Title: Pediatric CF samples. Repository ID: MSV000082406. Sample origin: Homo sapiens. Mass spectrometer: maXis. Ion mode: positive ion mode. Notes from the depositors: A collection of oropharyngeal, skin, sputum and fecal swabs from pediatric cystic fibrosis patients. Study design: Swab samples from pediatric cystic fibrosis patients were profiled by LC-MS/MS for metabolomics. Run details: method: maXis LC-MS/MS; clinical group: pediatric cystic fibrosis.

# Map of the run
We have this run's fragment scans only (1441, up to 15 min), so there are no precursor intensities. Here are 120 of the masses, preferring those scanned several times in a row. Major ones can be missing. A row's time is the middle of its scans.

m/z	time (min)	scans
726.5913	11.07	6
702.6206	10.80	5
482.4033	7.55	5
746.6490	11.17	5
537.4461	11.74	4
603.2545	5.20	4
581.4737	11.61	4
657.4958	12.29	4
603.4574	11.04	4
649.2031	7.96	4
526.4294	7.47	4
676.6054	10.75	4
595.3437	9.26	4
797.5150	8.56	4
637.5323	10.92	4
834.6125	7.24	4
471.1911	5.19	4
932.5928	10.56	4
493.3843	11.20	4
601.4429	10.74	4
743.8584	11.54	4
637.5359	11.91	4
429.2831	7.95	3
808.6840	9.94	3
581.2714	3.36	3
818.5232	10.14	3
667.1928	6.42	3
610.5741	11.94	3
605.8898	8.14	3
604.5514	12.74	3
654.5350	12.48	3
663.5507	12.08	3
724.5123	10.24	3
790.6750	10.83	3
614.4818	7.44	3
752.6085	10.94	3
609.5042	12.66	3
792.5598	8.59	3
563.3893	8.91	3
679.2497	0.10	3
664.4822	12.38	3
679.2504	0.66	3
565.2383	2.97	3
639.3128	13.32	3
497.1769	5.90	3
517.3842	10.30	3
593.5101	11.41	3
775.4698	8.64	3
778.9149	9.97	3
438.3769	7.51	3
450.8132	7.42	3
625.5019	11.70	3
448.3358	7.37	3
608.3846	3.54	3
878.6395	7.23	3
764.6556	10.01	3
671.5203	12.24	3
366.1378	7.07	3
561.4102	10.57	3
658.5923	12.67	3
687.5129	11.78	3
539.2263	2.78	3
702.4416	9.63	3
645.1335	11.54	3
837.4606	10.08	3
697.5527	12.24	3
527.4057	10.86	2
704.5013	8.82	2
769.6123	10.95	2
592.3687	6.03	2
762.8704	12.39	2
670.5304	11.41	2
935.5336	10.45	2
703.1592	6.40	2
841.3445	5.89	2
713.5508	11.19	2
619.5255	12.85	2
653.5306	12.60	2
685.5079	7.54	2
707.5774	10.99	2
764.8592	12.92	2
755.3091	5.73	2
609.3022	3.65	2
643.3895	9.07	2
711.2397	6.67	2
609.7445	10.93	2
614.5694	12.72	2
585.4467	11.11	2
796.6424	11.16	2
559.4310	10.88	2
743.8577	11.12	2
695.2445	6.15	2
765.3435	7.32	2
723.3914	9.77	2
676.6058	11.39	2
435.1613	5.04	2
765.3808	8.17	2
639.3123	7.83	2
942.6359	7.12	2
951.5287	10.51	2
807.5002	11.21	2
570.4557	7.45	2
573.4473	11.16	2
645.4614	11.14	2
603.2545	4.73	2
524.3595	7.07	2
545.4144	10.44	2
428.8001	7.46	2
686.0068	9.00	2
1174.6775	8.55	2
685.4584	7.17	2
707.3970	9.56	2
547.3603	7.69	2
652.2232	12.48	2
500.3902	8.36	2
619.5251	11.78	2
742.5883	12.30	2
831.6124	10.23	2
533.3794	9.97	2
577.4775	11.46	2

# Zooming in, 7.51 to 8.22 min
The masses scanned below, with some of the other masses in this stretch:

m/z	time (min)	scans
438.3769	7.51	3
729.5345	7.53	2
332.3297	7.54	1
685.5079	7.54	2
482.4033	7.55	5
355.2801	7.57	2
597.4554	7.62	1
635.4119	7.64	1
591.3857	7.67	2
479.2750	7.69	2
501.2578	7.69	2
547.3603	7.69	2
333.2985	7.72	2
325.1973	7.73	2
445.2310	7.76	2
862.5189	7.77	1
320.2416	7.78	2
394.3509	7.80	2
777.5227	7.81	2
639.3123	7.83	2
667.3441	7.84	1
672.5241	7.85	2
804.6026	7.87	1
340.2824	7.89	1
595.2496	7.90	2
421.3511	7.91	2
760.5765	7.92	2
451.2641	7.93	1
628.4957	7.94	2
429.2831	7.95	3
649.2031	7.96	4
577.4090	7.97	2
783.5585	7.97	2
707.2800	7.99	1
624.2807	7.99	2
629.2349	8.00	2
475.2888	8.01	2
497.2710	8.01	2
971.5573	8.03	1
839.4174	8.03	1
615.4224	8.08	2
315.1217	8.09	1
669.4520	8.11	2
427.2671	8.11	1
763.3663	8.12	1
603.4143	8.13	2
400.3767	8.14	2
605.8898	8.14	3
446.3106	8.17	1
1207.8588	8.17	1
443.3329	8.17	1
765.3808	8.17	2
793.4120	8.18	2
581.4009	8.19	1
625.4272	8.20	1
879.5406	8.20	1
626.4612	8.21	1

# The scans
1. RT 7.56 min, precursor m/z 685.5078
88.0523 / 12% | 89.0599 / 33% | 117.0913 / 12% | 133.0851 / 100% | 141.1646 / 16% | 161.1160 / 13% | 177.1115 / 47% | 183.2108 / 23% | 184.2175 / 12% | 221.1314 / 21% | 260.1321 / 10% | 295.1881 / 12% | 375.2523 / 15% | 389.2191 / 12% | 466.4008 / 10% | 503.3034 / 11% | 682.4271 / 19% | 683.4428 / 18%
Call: Best ion formula, uncertain: C35H73O12+. Estimated probability 0.61.
Assigned peaks:
- 89.0599 = C4H9O2+
- 117.0913 = C6H13O2+
- 133.0851 = C6H13O3+
- 161.1160 = C8H17O3+
- 177.1115 = C8H17O4+
- 183.2108 = C13H27+
- 221.1314 = C17H17+
- 295.1881 = C17H27O4+
- 375.2523 = C23H35O4+
- 503.3034 = C22H47O12+
Candidates for C35H72O12 [M+H]+, with the chance of each:
- CCCCCCCCCCCCCOCCOCCOCCOCCOCCOCCOCCOCCOCCOCCOCCO (0.14)
- CC(C)CCCCCCCCCCOCCOCCOCCOCCOCCOCCOCCOCCOCCOCCOCCO (0.05)
- other (0.81)

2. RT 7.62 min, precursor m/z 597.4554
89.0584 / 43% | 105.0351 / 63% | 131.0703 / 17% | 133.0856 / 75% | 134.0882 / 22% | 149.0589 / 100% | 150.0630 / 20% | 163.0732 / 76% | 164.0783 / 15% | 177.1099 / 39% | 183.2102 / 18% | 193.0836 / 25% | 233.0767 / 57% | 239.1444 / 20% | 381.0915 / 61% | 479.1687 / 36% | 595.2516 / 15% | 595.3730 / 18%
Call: Best ion formula, uncertain: C31H65O10+. This scan alone may not settle the call. Some main peaks are unassigned, so the spectrum may be mixed.

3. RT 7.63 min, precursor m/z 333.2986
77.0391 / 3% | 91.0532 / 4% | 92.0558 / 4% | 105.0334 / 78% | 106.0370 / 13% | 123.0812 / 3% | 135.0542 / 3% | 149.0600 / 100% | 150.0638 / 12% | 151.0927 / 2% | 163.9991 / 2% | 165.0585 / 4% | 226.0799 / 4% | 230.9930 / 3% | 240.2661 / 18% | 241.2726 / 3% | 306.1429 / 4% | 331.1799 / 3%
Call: Best ion formula, uncertain: C19H41O4+. This scan alone may not settle the call.

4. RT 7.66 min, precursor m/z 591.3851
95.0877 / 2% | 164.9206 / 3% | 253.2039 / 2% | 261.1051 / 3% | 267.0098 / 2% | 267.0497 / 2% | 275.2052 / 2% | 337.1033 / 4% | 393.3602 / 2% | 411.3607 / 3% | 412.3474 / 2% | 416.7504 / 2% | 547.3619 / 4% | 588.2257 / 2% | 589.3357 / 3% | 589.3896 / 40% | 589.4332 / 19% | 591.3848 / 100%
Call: Best ion formula, uncertain: C32H56NaO8+.

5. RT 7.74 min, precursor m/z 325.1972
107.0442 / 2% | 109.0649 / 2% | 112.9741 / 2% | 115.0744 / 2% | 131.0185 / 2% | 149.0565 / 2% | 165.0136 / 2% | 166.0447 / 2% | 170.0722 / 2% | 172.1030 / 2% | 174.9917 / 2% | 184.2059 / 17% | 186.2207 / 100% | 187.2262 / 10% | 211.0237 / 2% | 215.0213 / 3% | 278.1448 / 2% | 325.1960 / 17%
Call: Ion formula C16H30NaO5+; adduct and structure open. This ion alone may not settle the call. Some main peaks are unassigned, so the spectrum may be mixed.

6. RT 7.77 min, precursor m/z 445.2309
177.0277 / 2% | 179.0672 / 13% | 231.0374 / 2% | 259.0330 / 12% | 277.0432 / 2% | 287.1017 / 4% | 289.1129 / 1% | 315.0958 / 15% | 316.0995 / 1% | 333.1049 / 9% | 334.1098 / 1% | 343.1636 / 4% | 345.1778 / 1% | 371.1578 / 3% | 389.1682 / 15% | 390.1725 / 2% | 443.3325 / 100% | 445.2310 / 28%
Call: Best ion formula, uncertain: C20H39NaO7P+.

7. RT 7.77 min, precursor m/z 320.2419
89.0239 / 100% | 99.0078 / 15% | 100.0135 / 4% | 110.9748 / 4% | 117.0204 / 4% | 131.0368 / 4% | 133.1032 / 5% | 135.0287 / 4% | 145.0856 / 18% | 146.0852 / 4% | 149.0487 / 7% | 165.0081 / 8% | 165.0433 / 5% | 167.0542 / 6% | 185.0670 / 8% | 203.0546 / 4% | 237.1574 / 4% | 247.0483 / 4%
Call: Probably not a sample metabolite as such: magnesium adduct ion, MgC16H32N4O+. Estimated probability 0.56.

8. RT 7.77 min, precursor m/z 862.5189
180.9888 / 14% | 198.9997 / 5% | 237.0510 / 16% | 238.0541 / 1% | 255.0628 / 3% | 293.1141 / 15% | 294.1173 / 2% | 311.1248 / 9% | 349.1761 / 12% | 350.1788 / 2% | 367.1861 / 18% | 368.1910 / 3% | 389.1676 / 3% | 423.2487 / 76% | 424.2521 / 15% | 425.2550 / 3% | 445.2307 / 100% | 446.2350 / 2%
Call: Tentatively dibutyl 2-dibutoxyphosphorylbutanedioate, CCCCOC(=O)CC(C(=O)OCCCC)P(=O)(OCCCC)OCCCC (C20H39O7P, [2M+NH4]+). This ion alone may not settle the call. Estimated probability 0.60.
Assigned peaks:
- 180.9888 = C4H6O6P+
- 198.9997 = C4H8O7P+
- 237.0510 = C8H14O6P+
- 293.1141 = C12H22O6P+
- 311.1248 = C12H24O7P+
- 349.1761 = C16H30O6P+
- 367.1861 = C16H32O7P+
- 423.2487 = C20H40O7P+
- 445.2307 = C21H35NO9+•

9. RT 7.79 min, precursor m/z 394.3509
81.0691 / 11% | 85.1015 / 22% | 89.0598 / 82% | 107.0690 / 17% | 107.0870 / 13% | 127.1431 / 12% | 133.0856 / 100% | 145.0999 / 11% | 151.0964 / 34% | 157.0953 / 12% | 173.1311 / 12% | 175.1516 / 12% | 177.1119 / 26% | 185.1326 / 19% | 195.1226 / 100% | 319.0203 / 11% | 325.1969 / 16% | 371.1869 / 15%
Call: Best ion formula, uncertain: C21H48NO5+. Estimated probability 0.58.
Assigned peaks:
- 81.0691 = C6H9+
- 85.1015 = C6H13+
- 107.0690 = C4H11O3+
- 145.0999 = C11H13+
- 151.0964 = C6H15O4+
- 173.1311 = C13H17+
- 195.1226 = C8H19O5+
Candidates for C21H44O5 [M+NH4]+, with the chance of each:
- 2-[2-[2-(2-tridecoxyethoxy)ethoxy]ethoxy]ethanol, CCCCCCCCCCCCCOCCOCCOCCOCCO (0.38)
- other (0.62)

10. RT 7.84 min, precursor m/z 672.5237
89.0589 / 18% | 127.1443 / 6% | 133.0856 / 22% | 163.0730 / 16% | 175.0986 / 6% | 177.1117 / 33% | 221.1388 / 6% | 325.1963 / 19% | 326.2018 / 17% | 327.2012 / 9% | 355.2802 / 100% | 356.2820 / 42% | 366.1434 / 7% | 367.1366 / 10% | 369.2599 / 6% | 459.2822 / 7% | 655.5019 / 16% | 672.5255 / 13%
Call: Best ion formula, uncertain: C34H74NO11+. This scan alone may not settle the call.

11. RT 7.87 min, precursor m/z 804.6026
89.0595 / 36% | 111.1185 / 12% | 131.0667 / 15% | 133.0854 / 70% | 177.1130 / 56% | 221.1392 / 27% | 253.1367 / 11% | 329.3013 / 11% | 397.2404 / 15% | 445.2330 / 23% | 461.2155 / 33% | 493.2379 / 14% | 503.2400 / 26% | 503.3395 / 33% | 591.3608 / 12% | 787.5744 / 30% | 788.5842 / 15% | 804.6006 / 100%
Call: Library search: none. No formula scored well. Losses from the precursor: NH3 to 787.5744. Small ions: 89.0595 C4H9O2+. Often a marker: 89.0595 (polyethylene glycol unit); isomers are possible.

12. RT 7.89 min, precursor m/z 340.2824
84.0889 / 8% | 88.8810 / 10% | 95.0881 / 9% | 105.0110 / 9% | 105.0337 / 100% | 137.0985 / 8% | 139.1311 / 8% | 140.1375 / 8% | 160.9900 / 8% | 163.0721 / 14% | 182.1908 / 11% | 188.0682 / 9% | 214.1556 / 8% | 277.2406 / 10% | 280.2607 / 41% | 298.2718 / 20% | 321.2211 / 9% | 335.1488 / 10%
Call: Ion formula C20H38NO3+; adduct and structure open. This scan alone may not settle the call. Estimated probability 0.97.
Assigned peaks:
- 105.0337 = C7H5O+
- 298.2718 = C18H36NO2+

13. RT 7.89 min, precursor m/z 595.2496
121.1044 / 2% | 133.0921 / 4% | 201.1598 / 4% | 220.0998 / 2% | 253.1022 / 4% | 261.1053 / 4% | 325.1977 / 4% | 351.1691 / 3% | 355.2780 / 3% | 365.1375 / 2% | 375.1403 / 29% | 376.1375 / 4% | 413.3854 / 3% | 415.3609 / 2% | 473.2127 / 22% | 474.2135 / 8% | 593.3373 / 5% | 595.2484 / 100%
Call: Best ion formula, uncertain: C31H40NaO10+. Estimated probability 0.84.
Assigned peaks:
- 325.1977 = C16H30NaO5+
- 351.1691 = C24H24NaO+
- 365.1375 = C22H21O5+
- 375.1403 = C18H24NaO7+
- 473.2127 = C24H34NaO8+
- 595.2484 = precursor

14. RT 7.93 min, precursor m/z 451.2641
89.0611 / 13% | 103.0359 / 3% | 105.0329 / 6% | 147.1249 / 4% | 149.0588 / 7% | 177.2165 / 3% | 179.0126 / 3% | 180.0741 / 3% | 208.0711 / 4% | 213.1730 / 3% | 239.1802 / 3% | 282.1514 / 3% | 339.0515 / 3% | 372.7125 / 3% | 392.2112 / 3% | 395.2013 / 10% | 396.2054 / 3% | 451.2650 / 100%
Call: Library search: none. No formula scored well. Losses from the precursor: C4H8 to 395.2013.

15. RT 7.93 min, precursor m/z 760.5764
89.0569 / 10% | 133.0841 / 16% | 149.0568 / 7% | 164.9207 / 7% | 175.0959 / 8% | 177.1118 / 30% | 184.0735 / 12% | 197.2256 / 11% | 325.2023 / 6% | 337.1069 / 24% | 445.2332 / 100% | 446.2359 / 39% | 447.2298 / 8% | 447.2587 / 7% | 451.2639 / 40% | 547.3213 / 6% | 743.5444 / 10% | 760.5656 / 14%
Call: Best ion formula, uncertain: C38H82NO13+. This scan alone may not settle the call.

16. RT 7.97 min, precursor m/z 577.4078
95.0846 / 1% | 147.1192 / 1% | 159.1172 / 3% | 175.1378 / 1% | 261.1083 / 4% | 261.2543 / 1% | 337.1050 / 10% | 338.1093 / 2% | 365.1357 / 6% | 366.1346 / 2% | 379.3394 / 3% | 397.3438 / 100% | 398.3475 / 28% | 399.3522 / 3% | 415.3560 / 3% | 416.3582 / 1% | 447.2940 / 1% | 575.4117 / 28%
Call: Best ion formula, uncertain: C34H57O7+. This scan alone may not settle the call. Estimated probability 0.70.
Assigned peaks:
- 397.3438 = C28H45O+
Candidates for C34H56O7 [M+H]+, with the chance of each:
- CC(C)C(C)CCC(C)C1CCC2C3CC=C4CC(OC5OC(CO)C(O)C(O)C5O)CCC4(C)C3C(=O)CC12C (0.11)
- CC1CCC2(CC3CC4C5CCC6CC(OC7OC(CO)C(O)C(O)C7O)CCC6(C)C5CCC4(C)C3C2C)OC1 (0.07)
- other (0.82)

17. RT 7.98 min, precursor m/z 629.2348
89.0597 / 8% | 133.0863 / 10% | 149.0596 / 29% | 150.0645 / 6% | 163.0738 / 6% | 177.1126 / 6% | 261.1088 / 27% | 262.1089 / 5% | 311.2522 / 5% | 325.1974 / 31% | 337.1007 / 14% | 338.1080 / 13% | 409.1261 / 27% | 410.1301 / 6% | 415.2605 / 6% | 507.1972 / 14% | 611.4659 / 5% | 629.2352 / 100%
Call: Best ion formula, uncertain: C36H37O10+. This ion alone may not settle the call.

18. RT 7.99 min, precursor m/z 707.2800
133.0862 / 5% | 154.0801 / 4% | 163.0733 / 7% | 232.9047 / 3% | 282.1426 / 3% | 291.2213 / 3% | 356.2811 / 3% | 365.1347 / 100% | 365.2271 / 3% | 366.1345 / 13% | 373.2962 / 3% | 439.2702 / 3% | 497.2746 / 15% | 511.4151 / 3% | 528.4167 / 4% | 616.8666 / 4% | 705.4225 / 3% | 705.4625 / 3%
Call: Best ion formula, uncertain: C40H44NaO10+. Estimated probability 0.58.
Assigned peaks:
- 163.0733 = C8H12NaO2+
- 365.1347 = C20H22NaO5+

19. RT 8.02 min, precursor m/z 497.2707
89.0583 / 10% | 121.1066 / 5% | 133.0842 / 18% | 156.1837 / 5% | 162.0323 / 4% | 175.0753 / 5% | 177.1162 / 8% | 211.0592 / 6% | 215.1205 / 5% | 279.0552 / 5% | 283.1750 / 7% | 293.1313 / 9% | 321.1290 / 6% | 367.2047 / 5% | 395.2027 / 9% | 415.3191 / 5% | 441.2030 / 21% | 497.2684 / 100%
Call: Ion formula C24H42NaO9+; adduct and structure open. This ion alone may not settle the call.

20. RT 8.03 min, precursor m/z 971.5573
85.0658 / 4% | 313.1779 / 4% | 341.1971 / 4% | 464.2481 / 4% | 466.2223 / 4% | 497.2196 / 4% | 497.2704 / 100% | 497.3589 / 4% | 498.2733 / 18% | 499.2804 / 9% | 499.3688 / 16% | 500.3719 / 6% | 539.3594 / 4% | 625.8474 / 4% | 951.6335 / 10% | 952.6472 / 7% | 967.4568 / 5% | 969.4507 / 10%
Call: Ion C48H84NaO18+, likely [2M+Na]+ of C24H42O9; structure open. This ion alone may not settle the call. Estimated probability 0.81.
Assigned peaks:
- 497.2704 = C24H42NaO9+

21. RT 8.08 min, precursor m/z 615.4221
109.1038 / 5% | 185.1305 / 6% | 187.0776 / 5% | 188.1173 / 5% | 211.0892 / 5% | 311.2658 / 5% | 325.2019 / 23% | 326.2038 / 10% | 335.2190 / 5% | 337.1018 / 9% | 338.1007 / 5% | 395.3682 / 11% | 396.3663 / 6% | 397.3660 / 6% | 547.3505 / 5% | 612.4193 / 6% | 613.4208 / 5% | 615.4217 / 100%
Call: Best ion formula, uncertain: C35H60NaO7+. This scan alone may not settle the call.

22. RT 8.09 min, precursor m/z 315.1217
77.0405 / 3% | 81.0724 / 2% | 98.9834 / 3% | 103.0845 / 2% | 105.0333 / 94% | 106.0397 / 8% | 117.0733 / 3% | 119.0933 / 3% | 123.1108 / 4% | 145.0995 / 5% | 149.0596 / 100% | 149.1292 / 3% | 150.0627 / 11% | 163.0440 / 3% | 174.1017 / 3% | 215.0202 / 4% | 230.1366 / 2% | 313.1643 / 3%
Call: Tentatively Diethylene glycol dibenzoate, O=C(OCCOCCOC(=O)c1ccccc1)c1ccccc1 (C18H18O5, [M+H]+). This scan alone may not settle the call. Estimated probability 0.68.
Assigned peaks:
- 105.0333 = C7H5O+
- 149.0596 = C9H9O2+
Candidates for C18H18O5 [M+H]+, with the chance of each:
- Diethylene glycol dibenzoate, O=C(OCCOCCOC(=O)c1ccccc1)c1ccccc1 (0.68)
- other (0.32)

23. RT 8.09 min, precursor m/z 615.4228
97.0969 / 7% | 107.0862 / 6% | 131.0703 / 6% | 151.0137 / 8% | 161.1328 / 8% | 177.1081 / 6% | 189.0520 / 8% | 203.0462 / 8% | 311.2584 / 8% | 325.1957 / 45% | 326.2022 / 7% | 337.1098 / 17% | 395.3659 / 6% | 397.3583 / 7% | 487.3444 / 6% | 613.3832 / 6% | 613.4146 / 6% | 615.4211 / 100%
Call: Best ion formula, uncertain: C35H60NaO7+. This scan alone may not settle the call. Estimated probability 0.80.
Assigned peaks:
- 131.0703 = C6H11O3+
- 161.1328 = C12H17+
- 189.0520 = C9H10NaO3+
- 311.2584 = C19H35O3+
- 325.1957 = C25H25+
- 326.2022 = C25H26+•
- 395.3659 = C29H47+
- 615.4211 = precursor

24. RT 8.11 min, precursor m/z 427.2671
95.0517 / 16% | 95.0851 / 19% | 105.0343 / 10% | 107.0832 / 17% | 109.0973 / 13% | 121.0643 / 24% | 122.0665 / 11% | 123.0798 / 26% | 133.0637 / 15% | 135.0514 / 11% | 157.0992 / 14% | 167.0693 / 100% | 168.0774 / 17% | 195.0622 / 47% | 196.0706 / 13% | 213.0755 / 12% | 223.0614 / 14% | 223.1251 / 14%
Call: Best ion formula, uncertain: C23H39O7+. Estimated probability 0.83.
Assigned peaks:
- 95.0851 = C7H11+
- 121.0643 = C8H9O+
- 123.0798 = C8H11O+
- 133.0637 = C9H9O+
- 167.0693 = C9H11O3+
- 168.0774 = C9H12O3+•
- 213.0755 = C10H13O5+

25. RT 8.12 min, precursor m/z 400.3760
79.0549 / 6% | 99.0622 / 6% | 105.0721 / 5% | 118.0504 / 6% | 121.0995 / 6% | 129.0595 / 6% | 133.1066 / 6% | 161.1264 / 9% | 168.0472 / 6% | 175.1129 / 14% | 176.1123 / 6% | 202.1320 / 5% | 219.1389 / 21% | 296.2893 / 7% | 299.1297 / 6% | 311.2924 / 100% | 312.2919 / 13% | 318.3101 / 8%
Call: Best ion formula, uncertain: C24H50NO3+. This scan alone may not settle the call. Estimated probability 0.86.
Assigned peaks:
- 79.0549 = C6H7+
- 118.0504 = C4H8NO3+
- 311.2924 = C20H39O2+

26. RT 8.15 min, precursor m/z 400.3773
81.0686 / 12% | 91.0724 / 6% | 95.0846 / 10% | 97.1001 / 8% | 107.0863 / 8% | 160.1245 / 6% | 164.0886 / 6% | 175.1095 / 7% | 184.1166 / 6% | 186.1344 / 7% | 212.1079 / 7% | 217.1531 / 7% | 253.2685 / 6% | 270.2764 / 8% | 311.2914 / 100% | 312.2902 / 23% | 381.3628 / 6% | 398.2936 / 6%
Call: Best ion formula, uncertain: C24H50NO3+.

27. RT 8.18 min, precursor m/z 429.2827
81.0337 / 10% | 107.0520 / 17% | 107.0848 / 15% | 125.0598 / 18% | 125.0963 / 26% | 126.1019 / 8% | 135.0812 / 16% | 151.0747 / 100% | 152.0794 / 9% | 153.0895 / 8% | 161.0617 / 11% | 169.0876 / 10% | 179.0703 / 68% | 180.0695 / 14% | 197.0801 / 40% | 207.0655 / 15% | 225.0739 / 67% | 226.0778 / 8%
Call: Ion C23H41O7+, likely [M+H]+ of C23H40O7; structure open. Estimated probability 0.83.
Assigned peaks:
- 81.0337 = C5H5O+
- 107.0848 = C8H11+
- 125.0598 = C7H9O2+
- 125.0963 = C8H13O+
- 151.0747 = C9H11O2+
- 179.0703 = C10H11O3+
- 197.0801 = C10H13O4+
- 207.0655 = C11H11O4+
- 225.0739 = C11H13O5+

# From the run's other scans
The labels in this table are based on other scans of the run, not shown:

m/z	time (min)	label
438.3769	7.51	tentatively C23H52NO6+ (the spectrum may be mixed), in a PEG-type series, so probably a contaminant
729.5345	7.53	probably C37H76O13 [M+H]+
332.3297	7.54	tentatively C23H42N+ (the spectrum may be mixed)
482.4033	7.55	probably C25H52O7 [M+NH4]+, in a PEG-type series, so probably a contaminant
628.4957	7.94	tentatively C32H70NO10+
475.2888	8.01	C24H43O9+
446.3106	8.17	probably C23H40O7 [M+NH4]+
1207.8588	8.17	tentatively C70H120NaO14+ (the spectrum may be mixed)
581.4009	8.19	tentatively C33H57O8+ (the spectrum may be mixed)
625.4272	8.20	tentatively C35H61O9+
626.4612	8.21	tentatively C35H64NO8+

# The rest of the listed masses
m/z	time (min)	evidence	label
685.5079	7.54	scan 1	tentatively C35H73O12+
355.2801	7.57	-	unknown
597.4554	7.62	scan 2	tentatively C31H65O10+ (the spectrum may be mixed)
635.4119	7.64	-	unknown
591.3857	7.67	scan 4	tentatively C32H56NaO8+
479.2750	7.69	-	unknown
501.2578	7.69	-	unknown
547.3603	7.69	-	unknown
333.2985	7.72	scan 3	tentatively C19H41O4+
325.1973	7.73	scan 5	probably C16H30NaO5+ (the spectrum may be mixed)
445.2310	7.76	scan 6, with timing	probably [M+Na]+ of the molecule that gives 862.5189 (tentatively dibutyl 2-dibutoxyphosphorylbutanedioate), usually a lab contaminant
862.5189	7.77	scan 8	tentatively dibutyl 2-dibutoxyphosphorylbutanedioate, C20H39O7P [2M+NH4]+, usually a lab contaminant
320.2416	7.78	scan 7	probably a magnesium adduct ion
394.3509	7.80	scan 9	tentatively C21H48NO5+, in a PEG-type series, so probably a contaminant
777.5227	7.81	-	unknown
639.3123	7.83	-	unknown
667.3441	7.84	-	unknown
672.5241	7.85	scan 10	tentatively C34H74NO11+
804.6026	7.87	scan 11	unknown
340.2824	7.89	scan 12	probably C20H38NO3+
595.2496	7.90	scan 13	tentatively C31H40NaO10+
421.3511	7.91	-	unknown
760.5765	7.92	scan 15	tentatively C38H82NO13+
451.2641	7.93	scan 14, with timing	probably [M+Na]+ of the molecule that gives 429.2831 (C23H40O7)
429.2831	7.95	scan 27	probably C23H40O7 [M+H]+
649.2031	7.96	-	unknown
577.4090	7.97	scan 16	tentatively C34H57O7+
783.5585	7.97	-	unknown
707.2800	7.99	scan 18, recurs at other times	tentatively C40H44NaO10+ (perhaps background, or a peak's tail)
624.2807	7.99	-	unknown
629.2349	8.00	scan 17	tentatively C36H37O10+
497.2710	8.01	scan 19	probably C24H42NaO9+
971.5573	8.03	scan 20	probably C24H42O9 [2M+Na]+
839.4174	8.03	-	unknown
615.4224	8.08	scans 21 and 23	tentatively C35H60NaO7+
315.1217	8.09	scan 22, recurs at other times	tentatively Diethylene glycol dibenzoate, C18H18O5 [M+H]+, usually a lab contaminant (perhaps background, or a peak's tail)
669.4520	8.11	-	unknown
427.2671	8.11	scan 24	tentatively C23H39O7+
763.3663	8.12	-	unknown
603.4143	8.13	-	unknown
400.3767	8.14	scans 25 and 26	tentatively C24H50NO3+
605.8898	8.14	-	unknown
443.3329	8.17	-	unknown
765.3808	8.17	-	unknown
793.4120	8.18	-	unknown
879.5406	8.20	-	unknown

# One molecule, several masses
- At 7.77 min, 2 masses probably come from one molecule, tentatively dibutyl 2-dibutoxyphosphorylbutanedioate (C20H39O7P), usually a lab contaminant: 862.5189 [2M+NH4]+ and 445.2310 [M+Na]+.
- At 7.95 min, 2 masses probably come from one molecule, C23H40O7: 429.2831 [M+H]+ and 451.2641 [M+Na]+.